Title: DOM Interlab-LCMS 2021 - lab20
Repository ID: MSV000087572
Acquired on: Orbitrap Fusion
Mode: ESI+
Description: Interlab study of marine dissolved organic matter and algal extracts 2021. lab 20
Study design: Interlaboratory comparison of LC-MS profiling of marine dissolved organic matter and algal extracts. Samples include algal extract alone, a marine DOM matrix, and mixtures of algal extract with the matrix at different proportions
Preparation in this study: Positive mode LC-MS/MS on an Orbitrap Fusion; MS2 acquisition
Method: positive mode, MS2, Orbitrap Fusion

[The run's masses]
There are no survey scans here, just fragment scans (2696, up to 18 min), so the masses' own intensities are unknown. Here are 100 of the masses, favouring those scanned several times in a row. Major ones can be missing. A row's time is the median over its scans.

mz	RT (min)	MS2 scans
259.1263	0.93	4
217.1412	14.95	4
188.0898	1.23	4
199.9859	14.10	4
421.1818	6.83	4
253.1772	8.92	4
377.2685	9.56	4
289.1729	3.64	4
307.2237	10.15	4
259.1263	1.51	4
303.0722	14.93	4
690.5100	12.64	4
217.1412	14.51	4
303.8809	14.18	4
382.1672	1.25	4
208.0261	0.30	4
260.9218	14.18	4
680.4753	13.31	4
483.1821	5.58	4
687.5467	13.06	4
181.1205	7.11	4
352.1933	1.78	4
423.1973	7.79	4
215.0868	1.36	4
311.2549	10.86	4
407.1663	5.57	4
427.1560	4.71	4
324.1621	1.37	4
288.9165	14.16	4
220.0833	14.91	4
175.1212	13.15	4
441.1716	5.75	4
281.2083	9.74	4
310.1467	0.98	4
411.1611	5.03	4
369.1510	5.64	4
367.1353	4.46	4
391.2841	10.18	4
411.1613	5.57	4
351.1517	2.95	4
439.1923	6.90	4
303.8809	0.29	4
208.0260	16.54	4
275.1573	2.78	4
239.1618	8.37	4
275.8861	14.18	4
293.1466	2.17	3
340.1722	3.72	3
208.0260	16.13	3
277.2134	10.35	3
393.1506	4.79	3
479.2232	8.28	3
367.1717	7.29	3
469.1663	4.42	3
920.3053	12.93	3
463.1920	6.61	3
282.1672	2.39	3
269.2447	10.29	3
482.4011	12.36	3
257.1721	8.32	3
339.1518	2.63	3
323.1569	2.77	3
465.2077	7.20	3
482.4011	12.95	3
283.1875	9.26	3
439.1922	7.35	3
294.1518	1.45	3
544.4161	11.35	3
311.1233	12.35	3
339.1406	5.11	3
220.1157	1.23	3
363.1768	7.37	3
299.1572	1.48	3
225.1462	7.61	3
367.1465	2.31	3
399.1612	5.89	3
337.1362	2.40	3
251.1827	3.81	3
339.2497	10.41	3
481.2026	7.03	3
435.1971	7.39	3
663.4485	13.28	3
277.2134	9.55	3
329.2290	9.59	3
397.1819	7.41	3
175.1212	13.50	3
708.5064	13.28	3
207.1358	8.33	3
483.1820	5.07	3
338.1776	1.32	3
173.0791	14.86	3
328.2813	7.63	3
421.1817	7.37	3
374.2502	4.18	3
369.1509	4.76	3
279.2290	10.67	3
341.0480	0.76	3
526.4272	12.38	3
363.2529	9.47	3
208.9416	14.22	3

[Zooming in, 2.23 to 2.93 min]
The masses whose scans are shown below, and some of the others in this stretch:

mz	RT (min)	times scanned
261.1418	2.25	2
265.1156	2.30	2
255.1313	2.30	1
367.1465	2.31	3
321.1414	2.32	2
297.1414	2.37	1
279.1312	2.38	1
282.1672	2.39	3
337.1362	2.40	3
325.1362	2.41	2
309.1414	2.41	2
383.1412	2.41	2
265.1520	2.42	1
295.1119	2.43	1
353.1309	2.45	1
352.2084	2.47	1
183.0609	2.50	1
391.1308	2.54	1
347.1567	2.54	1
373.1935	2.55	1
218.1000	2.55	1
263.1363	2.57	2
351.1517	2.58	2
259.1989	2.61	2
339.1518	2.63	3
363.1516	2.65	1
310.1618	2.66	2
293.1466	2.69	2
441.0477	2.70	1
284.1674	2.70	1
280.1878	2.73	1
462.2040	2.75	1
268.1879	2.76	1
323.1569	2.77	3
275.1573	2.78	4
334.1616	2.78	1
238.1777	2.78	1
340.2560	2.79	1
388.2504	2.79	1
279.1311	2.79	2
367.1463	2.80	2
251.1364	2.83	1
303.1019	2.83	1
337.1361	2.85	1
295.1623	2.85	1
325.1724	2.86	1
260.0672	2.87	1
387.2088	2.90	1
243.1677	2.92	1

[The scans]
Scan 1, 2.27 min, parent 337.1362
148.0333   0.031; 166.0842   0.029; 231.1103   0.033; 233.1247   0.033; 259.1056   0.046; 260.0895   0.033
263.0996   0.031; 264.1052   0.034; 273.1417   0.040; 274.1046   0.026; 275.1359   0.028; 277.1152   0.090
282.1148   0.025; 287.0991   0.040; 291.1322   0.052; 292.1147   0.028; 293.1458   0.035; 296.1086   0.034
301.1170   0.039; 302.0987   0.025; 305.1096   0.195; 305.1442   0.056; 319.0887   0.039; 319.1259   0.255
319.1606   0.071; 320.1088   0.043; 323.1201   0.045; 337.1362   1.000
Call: Tentative composition C16H21N2O6+. Confidence 0.81.
Assigned peaks:
- 337.1362: precursor
- 323.1201: C15H19N2O6+ (loss of CH2)
- 320.1088: C16H18NO6+ (loss of NH3)
- 319.1259: C16H19N2O5+ (loss of H2O)
- 305.1096: C15H17N2O5+ (loss of CH4O)
- 302.0987: C16H16NO5+ (loss of H2O + NH3)
- 296.1086: C14H18NO6+ (loss of C2H3N)
- 293.1458: C15H21N2O4+ (loss of CO2)
- 292.1147: C15H18NO5+ (loss of CH3NO)
- 287.0991: C15H15N2O4+
- 277.1152: C14H17N2O4+ (loss of C2H4O2)
- 275.1359: C15H19N2O3+ (loss of CH2O3)
- 274.1046: C15H16NO4+ (loss of CH5NO2)
- 263.0996: C13H15N2O4+ (loss of C3H6O2)
- 260.0895: C14H14NO4+ (loss of C2H7NO2)
- 259.1056: C14H15N2O3+ (loss of C2H6O3)
- 231.1103: C13H15N2O2+
- 166.0842: C9H12NO2+

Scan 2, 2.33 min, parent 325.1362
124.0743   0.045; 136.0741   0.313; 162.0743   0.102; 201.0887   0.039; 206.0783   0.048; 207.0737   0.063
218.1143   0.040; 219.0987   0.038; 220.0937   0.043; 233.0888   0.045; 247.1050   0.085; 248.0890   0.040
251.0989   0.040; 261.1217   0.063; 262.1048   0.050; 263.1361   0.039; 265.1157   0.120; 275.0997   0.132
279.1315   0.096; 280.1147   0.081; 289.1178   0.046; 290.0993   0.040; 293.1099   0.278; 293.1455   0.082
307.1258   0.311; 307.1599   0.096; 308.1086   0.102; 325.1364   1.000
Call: C15H21N2O6+; most likely C15H20N2O6 as [M+H]+. No structure assigned. Confidence 0.83.
Assigned peaks:
- 325.1364: precursor
- 308.1086: C15H18NO6+ (loss of NH3)
- 307.1258: C15H19N2O5+ (loss of H2O)
- 293.1099: C14H17N2O5+ (loss of CH4O)
- 290.0993: C15H16NO5+ (loss of H2O + NH3)
- 280.1147: C14H18NO5+ (loss of CH3NO)
- 279.1315: C14H19N2O4+ (loss of CH2O2)
- 275.0997: C14H15N2O4+
- 265.1157: C13H17N2O4+ (loss of C2H4O2)
- 263.1361: C14H19N2O3+ (loss of CH2O3)
- 262.1048: C14H16NO4+ (loss of CH5NO2)
- 251.0989: C12H15N2O4+ (loss of C3H6O2)
- 248.0890: C13H14NO4+ (loss of C2H7NO2)
- 247.1050: C13H15N2O3+ (loss of C2H6O3)
- 233.0888: C12H13N2O3+ (loss of C3H8O3)
- 220.0937: C12H14NO3+
- 219.0987: C13H15O3+
- 218.1143: C13H16NO2+
- 207.0737: C10H11N2O3+
- 206.0783: C11H12NO3+
- 201.0887: C13H13O2+
- 162.0743: C6H12NO4+
- 136.0741: C8H10NO+
- 124.0743: C7H10NO+

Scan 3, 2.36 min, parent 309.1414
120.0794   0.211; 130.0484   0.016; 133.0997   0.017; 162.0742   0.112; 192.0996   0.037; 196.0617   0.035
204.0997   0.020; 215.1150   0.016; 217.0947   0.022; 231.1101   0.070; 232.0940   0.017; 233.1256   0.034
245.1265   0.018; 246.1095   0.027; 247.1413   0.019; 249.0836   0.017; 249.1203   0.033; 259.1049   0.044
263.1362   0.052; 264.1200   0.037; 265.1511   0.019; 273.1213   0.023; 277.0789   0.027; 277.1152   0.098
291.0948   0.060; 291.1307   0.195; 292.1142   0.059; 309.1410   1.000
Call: C15H21N2O5+; most likely C15H20N2O5 as [M+H]+. No structure assigned. Confidence 0.95. Likely class: Carboxylic acids and derivatives.
Assigned peaks:
- 309.1410: precursor
- 292.1142: C15H18NO5+ (loss of NH3)
- 291.1307: C15H19N2O4+ (loss of H2O)
- 277.1152: C14H17N2O4+ (loss of CH4O)
- 265.1511: C14H21N2O3+ (loss of CO2)
- 264.1200: C14H18NO4+ (loss of CH3NO)
- 263.1362: C14H19N2O3+ (loss of CH2O2)
- 259.1049: C14H15N2O3+
- 249.1203: C13H17N2O3+ (loss of C2H4O2)
- 249.0836: C12H13N2O4+ (loss of C3H8O)
- 247.1413: C14H19N2O2+ (loss of CH2O3)
- 246.1095: C14H16NO3+ (loss of CH5NO2)
- 245.1265: C14H17N2O2+ (loss of CH2O2 + H2O)
- 233.1256: C13H17N2O2+ (loss of C2H4O3)
- 232.0940: C13H14NO3+ (loss of C2H7NO2)
- 231.1101: C13H15N2O2+ (loss of C2H6O3)
- 217.0947: C12H13N2O2+ (loss of C3H8O3)
- 215.1150: C13H15N2O+ (loss of C2H6O4)
- 204.0997: C12H14NO2+
- 196.0617: C12H8N2O+•
- 192.0996: C11H14NO2+
- 162.0742: C6H12NO4+
- 133.0997: C10H13+
- 130.0484: C5H8NO3+
- 120.0794: C8H10N+

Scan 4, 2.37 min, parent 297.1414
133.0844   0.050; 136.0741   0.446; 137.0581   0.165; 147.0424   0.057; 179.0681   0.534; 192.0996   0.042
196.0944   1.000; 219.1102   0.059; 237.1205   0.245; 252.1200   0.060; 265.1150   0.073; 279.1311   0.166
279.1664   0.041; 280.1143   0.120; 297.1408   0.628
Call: C14H21N2O5+; most likely C14H20N2O5 as [M+H]+. No structure assigned. Confidence 0.97. Likely class: Carboxylic acids and derivatives.
Assigned peaks:
- 297.1408: precursor
- 280.1143: C14H18NO5+ (loss of NH3)
- 279.1311: C14H19N2O4+ (loss of H2O)
- 265.1150: C13H17N2O4+ (loss of CH4O)
- 252.1200: C13H18NO4+ (loss of CH3NO)
- 237.1205: C12H17N2O3+ (loss of C2H4O2)
- 219.1102: C12H15N2O2+ (loss of C2H6O3)
- 196.0944: C10H14NO3+
- 192.0996: C11H14NO2+
- 179.0681: C10H11O3+
- 147.0424: C9H7O2+
- 137.0581: C8H9O2+
- 136.0741: C8H10NO+
- 133.0844: C6H13O3+

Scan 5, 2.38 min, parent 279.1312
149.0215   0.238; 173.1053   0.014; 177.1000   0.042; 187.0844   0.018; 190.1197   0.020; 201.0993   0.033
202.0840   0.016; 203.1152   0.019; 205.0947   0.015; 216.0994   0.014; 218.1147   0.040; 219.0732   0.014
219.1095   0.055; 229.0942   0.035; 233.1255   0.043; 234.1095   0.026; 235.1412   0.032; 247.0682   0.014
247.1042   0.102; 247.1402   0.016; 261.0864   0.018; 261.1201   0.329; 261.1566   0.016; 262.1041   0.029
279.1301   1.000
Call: Comes out with scan 4, and together they fit one molecule, C14H20N2O5, as [M+H]+ there and [M+H-H2O]+ here. So this ion is probably C14H19N2O4+.
Assigned peaks:
- 279.1301: precursor
- 262.1041: C14H16NO4+ (loss of NH3)
- 261.1201: C14H17N2O3+ (loss of H2O)
- 247.1042: C13H15N2O3+ (loss of CH4O)
- 235.1412: C13H19N2O2+ (loss of CO2)
- 234.1095: C13H16NO3+ (loss of CH3NO)
- 233.1255: C13H17N2O2+ (loss of CH2O2)
- 229.0942: C13H13N2O2+
- 219.1095: C12H15N2O2+ (loss of C2H4O2)
- 219.0732: C11H11N2O3+ (loss of C3H8O)
- 218.1147: C13H16NO2+ (loss of CH3NO2)
- 216.0994: C13H14NO2+ (loss of CH5NO2)
- 205.0947: C11H13N2O2+ (loss of C3H6O2)
- 203.1152: C12H15N2O+ (loss of C2H4O3)
- 202.0840: C12H12NO2+ (loss of C2H7NO2)
- 201.0993: C12H13N2O+ (loss of C2H6O3)
- 190.1197: C12H16NO+ (loss of C2H3NO3)
- 187.0844: C11H11N2O+ (loss of C3H8O3)
- 177.1000: C10H13N2O+
- 173.1053: C11H13N2+
- 149.0215: C8H5O3+

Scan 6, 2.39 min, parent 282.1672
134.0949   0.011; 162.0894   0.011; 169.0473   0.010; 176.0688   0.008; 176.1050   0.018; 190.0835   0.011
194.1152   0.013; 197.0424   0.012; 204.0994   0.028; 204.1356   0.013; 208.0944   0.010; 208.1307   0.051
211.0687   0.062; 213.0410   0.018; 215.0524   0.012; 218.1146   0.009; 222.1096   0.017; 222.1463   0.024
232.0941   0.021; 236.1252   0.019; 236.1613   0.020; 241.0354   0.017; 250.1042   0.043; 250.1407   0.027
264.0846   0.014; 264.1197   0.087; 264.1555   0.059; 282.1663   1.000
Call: C15H24NO4+; most likely C15H23NO4 as [M+H]+. No structure assigned. Confidence 0.83.
Assigned peaks:
- 282.1663: precursor
- 264.1555: C15H22NO3+ (loss of H2O)
- 250.1407: C14H20NO3+ (loss of CH4O)
- 236.1613: C14H22NO2+ (loss of CH2O2)
- 236.1252: C13H18NO3+ (loss of C2H6O)
- 222.1463: C13H20NO2+ (loss of C2H4O2)
- 222.1096: C12H16NO3+ (loss of C3H8O)
- 218.1146: C13H16NO2+
- 208.1307: C12H18NO2+ (loss of C3H6O2)
- 208.0944: C11H14NO3+ (loss of C4H10O)
- 204.1356: C13H18NO+ (loss of C2H6O3)
- 204.0994: C12H14NO2+
- 194.1152: C11H16NO2+ (loss of C4H8O2)
- 176.1050: C11H14NO+
- 169.0473: C8H9O4+
- 162.0894: C10H12NO+
- 134.0949: C9H12N+

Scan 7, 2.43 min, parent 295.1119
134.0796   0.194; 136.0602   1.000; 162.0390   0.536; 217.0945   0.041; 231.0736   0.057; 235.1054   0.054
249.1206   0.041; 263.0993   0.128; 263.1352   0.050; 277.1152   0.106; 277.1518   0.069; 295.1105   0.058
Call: C11H15N6O4+; most likely C11H14N6O4 as [M+H]+. No structure assigned. Confidence 0.85.
Possible structures for C11H14N6O4 [M+H]+ (probability):
- NC(=O)Nc1ncnc2c1ncn2C1CC(O)C(CO)O1: 0.09
- O=C(Nc1ncnc2nc[nH]c12)NC1COC(CO)C1O (in silico): 0.03
- none of these: 0.88
Assigned peaks:
- 295.1105: precursor
- 162.0390: C6H4N5O+
- 136.0602: C5H6N5+
- 134.0796: C5H12NO3+

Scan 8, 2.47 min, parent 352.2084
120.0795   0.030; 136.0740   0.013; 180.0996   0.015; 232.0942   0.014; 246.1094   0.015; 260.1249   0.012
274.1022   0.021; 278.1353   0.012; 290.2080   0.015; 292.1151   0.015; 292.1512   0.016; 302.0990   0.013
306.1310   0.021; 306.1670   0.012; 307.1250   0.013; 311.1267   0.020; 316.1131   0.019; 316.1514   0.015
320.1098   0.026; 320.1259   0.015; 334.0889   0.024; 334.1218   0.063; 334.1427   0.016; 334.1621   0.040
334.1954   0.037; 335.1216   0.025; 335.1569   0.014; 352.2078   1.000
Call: Tentative composition C19H30NO5+. This spectrum alone may not be enough to confirm it.

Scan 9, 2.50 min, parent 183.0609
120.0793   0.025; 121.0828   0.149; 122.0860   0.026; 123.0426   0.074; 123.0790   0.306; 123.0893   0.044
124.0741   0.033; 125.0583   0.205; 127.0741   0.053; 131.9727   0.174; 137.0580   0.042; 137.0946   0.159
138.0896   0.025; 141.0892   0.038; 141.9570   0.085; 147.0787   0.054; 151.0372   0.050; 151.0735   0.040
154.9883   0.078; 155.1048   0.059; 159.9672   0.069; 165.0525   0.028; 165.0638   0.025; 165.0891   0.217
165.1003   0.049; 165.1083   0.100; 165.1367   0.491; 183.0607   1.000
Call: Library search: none. No confident formula. By mass alone: 127.0741 C7H11O2+.

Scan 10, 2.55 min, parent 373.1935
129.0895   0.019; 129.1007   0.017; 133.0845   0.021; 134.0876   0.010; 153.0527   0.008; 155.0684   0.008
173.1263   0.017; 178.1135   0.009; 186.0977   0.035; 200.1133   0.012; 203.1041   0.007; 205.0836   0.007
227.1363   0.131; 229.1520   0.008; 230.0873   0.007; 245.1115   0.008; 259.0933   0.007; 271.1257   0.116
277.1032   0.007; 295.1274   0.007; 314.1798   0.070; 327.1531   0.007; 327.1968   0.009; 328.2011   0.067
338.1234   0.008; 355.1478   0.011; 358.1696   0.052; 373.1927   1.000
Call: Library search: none. Candidate ion formulas, none certain: C17H29N2O7+, score 0.89. If right, neutral C17H28N2O7, [M+H]+. Assuming C17H29N2O7+: fragment formulas: 277.1032 C15H17O5+, 271.1257 C12H19N2O5+, 259.0933 C15H15O4+, 229.1520 C11H21N2O3+, 227.1363 C11H19N2O3+, 205.0836 C12H13O3+, 203.1041 C13H15O2+, 173.1263 C8H17N2O2+, 155.0684 C8H11O3+, 153.0527 C8H9O3+, 133.0845 C6H13O3+, 129.1007 C6H13N2O+, 129.0895 C7H13O2+. Precursor loses C6H10O4 to 227.1363.

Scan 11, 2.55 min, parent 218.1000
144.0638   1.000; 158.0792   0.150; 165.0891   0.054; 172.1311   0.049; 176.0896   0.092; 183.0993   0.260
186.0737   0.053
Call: [M+H]+ of C9H15NO5; a weak lead is 2-(butanoylamino)pentanedioic acid, CCCC(=O)NC(CCC(=O)O)C(=O)O or something close to it. Confidence 0.59. Likely class: Carboxylic acids and derivatives.
Assigned peaks:
- 186.0737: C8H12NO4+ (loss of CH4O)
- 176.0896: C7H14NO4+ (loss of C2H2O)
- 158.0792: C7H12NO3+ (loss of C2H4O2)
- 144.0638: C6H10NO3+ (loss of C3H6O2)

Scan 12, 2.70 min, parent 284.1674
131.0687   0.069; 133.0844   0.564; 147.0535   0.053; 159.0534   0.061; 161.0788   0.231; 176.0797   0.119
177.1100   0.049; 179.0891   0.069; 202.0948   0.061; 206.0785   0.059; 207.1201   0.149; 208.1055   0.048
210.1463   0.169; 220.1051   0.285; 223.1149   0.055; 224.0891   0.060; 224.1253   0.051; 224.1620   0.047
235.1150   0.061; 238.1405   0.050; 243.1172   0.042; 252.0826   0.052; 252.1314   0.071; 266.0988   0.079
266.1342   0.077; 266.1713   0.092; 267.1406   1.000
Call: C11H26NO7+; most likely C11H22O7 as [M+NH4]+. No structure assigned. Confidence 0.89.
Assigned peaks:
- 267.1406: C11H23O7+ (loss of NH3)
- 235.1150: C10H19O6+
- 223.1149: C9H19O6+ (loss of C2H7NO)
- 207.1201: C9H19O5+ (loss of C2H7NO2)
- 179.0891: C7H15O5+
- 177.1100: C8H17O4+
- 133.0844: C6H13O3+
- 131.0687: C6H11O3+

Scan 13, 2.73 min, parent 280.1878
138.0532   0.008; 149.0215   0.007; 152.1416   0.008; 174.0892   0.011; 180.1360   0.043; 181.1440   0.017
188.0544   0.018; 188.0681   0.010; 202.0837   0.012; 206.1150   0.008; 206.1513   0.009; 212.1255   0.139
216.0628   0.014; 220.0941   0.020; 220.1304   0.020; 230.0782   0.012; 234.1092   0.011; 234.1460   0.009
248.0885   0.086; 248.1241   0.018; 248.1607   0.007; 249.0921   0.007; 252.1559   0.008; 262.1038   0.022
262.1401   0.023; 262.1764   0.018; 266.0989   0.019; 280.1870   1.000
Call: Tentative composition C16H26NO3+. Confidence 0.81.
Assigned peaks:
- 280.1870: precursor
- 262.1764: C16H24NO2+ (loss of H2O)
- 252.1559: C14H22NO3+ (loss of C2H4)
- 248.1607: C15H22NO2+ (loss of CH4O)
- 234.1460: C14H20NO2+ (loss of C2H6O)
- 220.1304: C13H18NO2+ (loss of C3H8O)
- 212.1255: C11H18NO3+ (loss of C5H8)
- 206.1513: C13H20NO+ (loss of C3H6O2)
- 206.1150: C12H16NO2+ (loss of C4H10O)
- 180.1360: C11H18NO+
- 152.1416: C10H18N+
- 149.0215: C8H5O3+
- 138.0532: C7H8NO2+

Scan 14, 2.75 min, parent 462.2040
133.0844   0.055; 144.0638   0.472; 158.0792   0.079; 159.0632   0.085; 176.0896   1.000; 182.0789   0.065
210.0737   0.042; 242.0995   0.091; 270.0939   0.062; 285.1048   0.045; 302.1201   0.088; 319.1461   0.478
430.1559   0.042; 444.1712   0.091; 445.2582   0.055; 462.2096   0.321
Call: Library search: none. Candidate ion formulas, none certain: C19H32N3O10+, score 0.44. By mass alone: 159.0632 C7H11O4+, 158.0792 C7H12NO3+, 144.0638 C6H10NO3+, 133.0844 C6H13O3+.

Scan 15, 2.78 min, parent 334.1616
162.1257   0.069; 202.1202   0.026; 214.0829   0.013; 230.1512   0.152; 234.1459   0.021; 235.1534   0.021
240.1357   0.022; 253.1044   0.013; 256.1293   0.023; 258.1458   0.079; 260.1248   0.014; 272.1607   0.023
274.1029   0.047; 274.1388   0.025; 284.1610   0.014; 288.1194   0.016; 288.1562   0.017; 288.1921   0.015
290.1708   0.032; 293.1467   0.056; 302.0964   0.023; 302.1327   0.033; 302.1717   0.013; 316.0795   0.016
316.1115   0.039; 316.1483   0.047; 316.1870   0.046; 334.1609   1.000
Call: C18H24NO5+; most likely C18H23NO5 as [M+H]+. No structure assigned. Confidence 0.84.
Assigned peaks:
- 334.1609: precursor
- 290.1708: C17H24NO3+ (loss of CO2)
- 288.1562: C17H22NO3+ (loss of CH2O2)
- 288.1194: C16H18NO4+ (loss of C2H6O)
- 272.1607: C17H22NO2+ (loss of CH2O3)
- 260.1248: C15H18NO3+ (loss of C3H6O2)
- 258.1458: C16H20NO2+ (loss of C2H4O3)
- 256.1293: C16H18NO2+ (loss of C2H6O3)
- 253.1044: C13H17O5+ (loss of C5H7N)
- 240.1357: C16H18NO+ (loss of C2H6O4)
- 235.1534: C14H21NO2+•
- 234.1459: C14H20NO2+
- 230.1512: C15H20NO+
- 214.0829: C13H12NO2+
- 202.1202: C13H16NO+
- 162.1257: C11H16N+

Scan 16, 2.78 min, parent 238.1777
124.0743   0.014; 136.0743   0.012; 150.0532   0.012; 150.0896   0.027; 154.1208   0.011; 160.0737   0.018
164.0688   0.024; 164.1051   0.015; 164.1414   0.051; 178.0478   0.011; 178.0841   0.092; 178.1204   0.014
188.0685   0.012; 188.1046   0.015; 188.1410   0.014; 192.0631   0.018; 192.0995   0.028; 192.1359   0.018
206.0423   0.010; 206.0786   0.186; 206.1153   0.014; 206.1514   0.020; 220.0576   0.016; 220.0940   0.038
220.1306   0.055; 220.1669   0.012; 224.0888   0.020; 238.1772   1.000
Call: Tentative composition C14H24NO2+. This spectrum alone may not be enough to confirm it.

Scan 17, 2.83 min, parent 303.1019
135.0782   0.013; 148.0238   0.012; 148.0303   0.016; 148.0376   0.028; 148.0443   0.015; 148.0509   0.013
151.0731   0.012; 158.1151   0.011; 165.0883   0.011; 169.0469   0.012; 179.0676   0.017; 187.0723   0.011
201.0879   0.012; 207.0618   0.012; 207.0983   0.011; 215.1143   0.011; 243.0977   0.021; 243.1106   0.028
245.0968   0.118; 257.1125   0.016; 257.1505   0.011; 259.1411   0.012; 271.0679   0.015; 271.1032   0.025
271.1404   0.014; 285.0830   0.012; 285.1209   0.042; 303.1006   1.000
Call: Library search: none. No confident formula.

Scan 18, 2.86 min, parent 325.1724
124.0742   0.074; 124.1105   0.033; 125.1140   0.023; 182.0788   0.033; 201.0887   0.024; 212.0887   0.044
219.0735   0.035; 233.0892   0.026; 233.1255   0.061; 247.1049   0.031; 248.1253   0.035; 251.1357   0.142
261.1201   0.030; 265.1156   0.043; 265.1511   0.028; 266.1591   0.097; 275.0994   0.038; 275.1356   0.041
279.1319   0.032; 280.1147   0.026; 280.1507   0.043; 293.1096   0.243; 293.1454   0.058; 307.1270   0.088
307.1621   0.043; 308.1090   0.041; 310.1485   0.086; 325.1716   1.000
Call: Probably not a sample metabolite as such: calcium adduct ion, CaC10H29N4O5+. Confidence 0.64.

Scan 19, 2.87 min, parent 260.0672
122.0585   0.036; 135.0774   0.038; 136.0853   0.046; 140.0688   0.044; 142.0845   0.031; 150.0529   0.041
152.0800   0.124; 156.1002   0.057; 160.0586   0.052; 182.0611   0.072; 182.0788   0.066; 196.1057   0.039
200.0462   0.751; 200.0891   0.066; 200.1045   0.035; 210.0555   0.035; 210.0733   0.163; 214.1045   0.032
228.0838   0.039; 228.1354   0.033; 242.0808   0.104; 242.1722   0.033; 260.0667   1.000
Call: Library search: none. Candidate ion formulas, none certain: C9H14N3O4S+, score 0.58. Assuming C9H14N3O4S+: fragments: 200.0891 C9H14NO4+, 200.0462 C7H10N3O2S+, 196.1057 C9H14N3O2+, 182.0788 C9H12NO3+, 160.0586 C6H10NO4+, 156.1002 C8H14NO2+, 152.0800 C7H10N3O+, 150.0529 C8H8NO2+, 142.0845 C7H12NO2+, 140.0688 C7H10NO2+, 136.0853 C7H10N3+, 122.0585 C7H8NO+. Precursor loses C2H4O2 to 200.0462.

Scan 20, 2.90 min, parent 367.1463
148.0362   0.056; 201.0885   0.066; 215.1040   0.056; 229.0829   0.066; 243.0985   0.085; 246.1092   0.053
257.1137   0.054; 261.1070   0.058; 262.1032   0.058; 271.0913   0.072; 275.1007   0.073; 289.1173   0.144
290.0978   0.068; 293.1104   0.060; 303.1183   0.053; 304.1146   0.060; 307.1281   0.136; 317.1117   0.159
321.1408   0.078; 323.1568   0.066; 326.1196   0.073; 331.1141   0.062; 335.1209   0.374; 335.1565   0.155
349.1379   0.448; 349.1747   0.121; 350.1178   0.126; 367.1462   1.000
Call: Tentative composition C17H23N2O7+. A better scan would help confirm this.

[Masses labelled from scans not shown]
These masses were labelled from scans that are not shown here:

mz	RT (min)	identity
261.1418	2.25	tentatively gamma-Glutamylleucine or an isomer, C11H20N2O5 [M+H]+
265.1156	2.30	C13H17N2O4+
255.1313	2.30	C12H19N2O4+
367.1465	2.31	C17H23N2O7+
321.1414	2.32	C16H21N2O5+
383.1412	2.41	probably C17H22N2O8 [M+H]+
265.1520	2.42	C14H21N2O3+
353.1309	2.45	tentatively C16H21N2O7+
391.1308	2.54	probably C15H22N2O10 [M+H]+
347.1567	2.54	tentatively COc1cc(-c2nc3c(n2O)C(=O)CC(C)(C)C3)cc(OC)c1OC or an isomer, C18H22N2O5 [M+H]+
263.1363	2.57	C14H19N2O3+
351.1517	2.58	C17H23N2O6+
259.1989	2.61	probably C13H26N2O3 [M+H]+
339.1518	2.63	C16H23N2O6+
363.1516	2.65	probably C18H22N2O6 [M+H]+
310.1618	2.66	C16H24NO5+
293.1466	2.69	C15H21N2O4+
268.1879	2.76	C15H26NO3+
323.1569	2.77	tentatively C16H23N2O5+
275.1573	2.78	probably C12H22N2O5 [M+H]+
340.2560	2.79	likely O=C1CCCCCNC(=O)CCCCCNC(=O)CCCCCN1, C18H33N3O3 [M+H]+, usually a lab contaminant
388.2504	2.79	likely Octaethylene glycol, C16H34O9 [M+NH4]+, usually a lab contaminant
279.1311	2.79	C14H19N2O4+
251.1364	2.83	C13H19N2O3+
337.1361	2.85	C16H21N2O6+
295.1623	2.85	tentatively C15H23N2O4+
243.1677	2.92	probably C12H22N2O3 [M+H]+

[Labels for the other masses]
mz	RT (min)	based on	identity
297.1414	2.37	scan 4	probably C14H20N2O5 [M+H]+
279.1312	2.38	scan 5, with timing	probably [M+H-H2O]+ of the molecule that gives 297.1414 (C14H20N2O5)
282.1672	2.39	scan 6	probably C15H23NO4 [M+H]+
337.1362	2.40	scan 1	tentatively C16H21N2O6+
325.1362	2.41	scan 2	probably C15H20N2O6 [M+H]+
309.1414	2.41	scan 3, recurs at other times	probably C15H20N2O5 [M+H]+ (perhaps background, or a peak's tail)
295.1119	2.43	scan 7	probably C11H14N6O4 [M+H]+
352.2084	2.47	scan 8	tentatively C19H30NO5+
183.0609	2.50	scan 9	unassigned
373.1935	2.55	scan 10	unassigned
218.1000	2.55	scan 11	tentatively 2-(butanoylamino)pentanedioic acid or an isomer, C9H15NO5 [M+H]+
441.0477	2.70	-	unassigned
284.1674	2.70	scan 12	probably C11H22O7 [M+NH4]+, in a PEG-type series, so probably a contaminant
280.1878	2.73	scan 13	tentatively C16H26NO3+
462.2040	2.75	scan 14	unassigned
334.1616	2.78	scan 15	probably C18H23NO5 [M+H]+
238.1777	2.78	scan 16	tentatively C14H24NO2+
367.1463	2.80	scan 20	tentatively C17H23N2O7+
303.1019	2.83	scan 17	unassigned
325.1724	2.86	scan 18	probably a calcium adduct ion
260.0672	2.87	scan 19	unassigned
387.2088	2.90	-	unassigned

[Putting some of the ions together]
- At 2.37 min, 2 masses probably come from one molecule, C14H20N2O5: 297.1414 [M+H]+ and 279.1312 [M+H-H2O]+.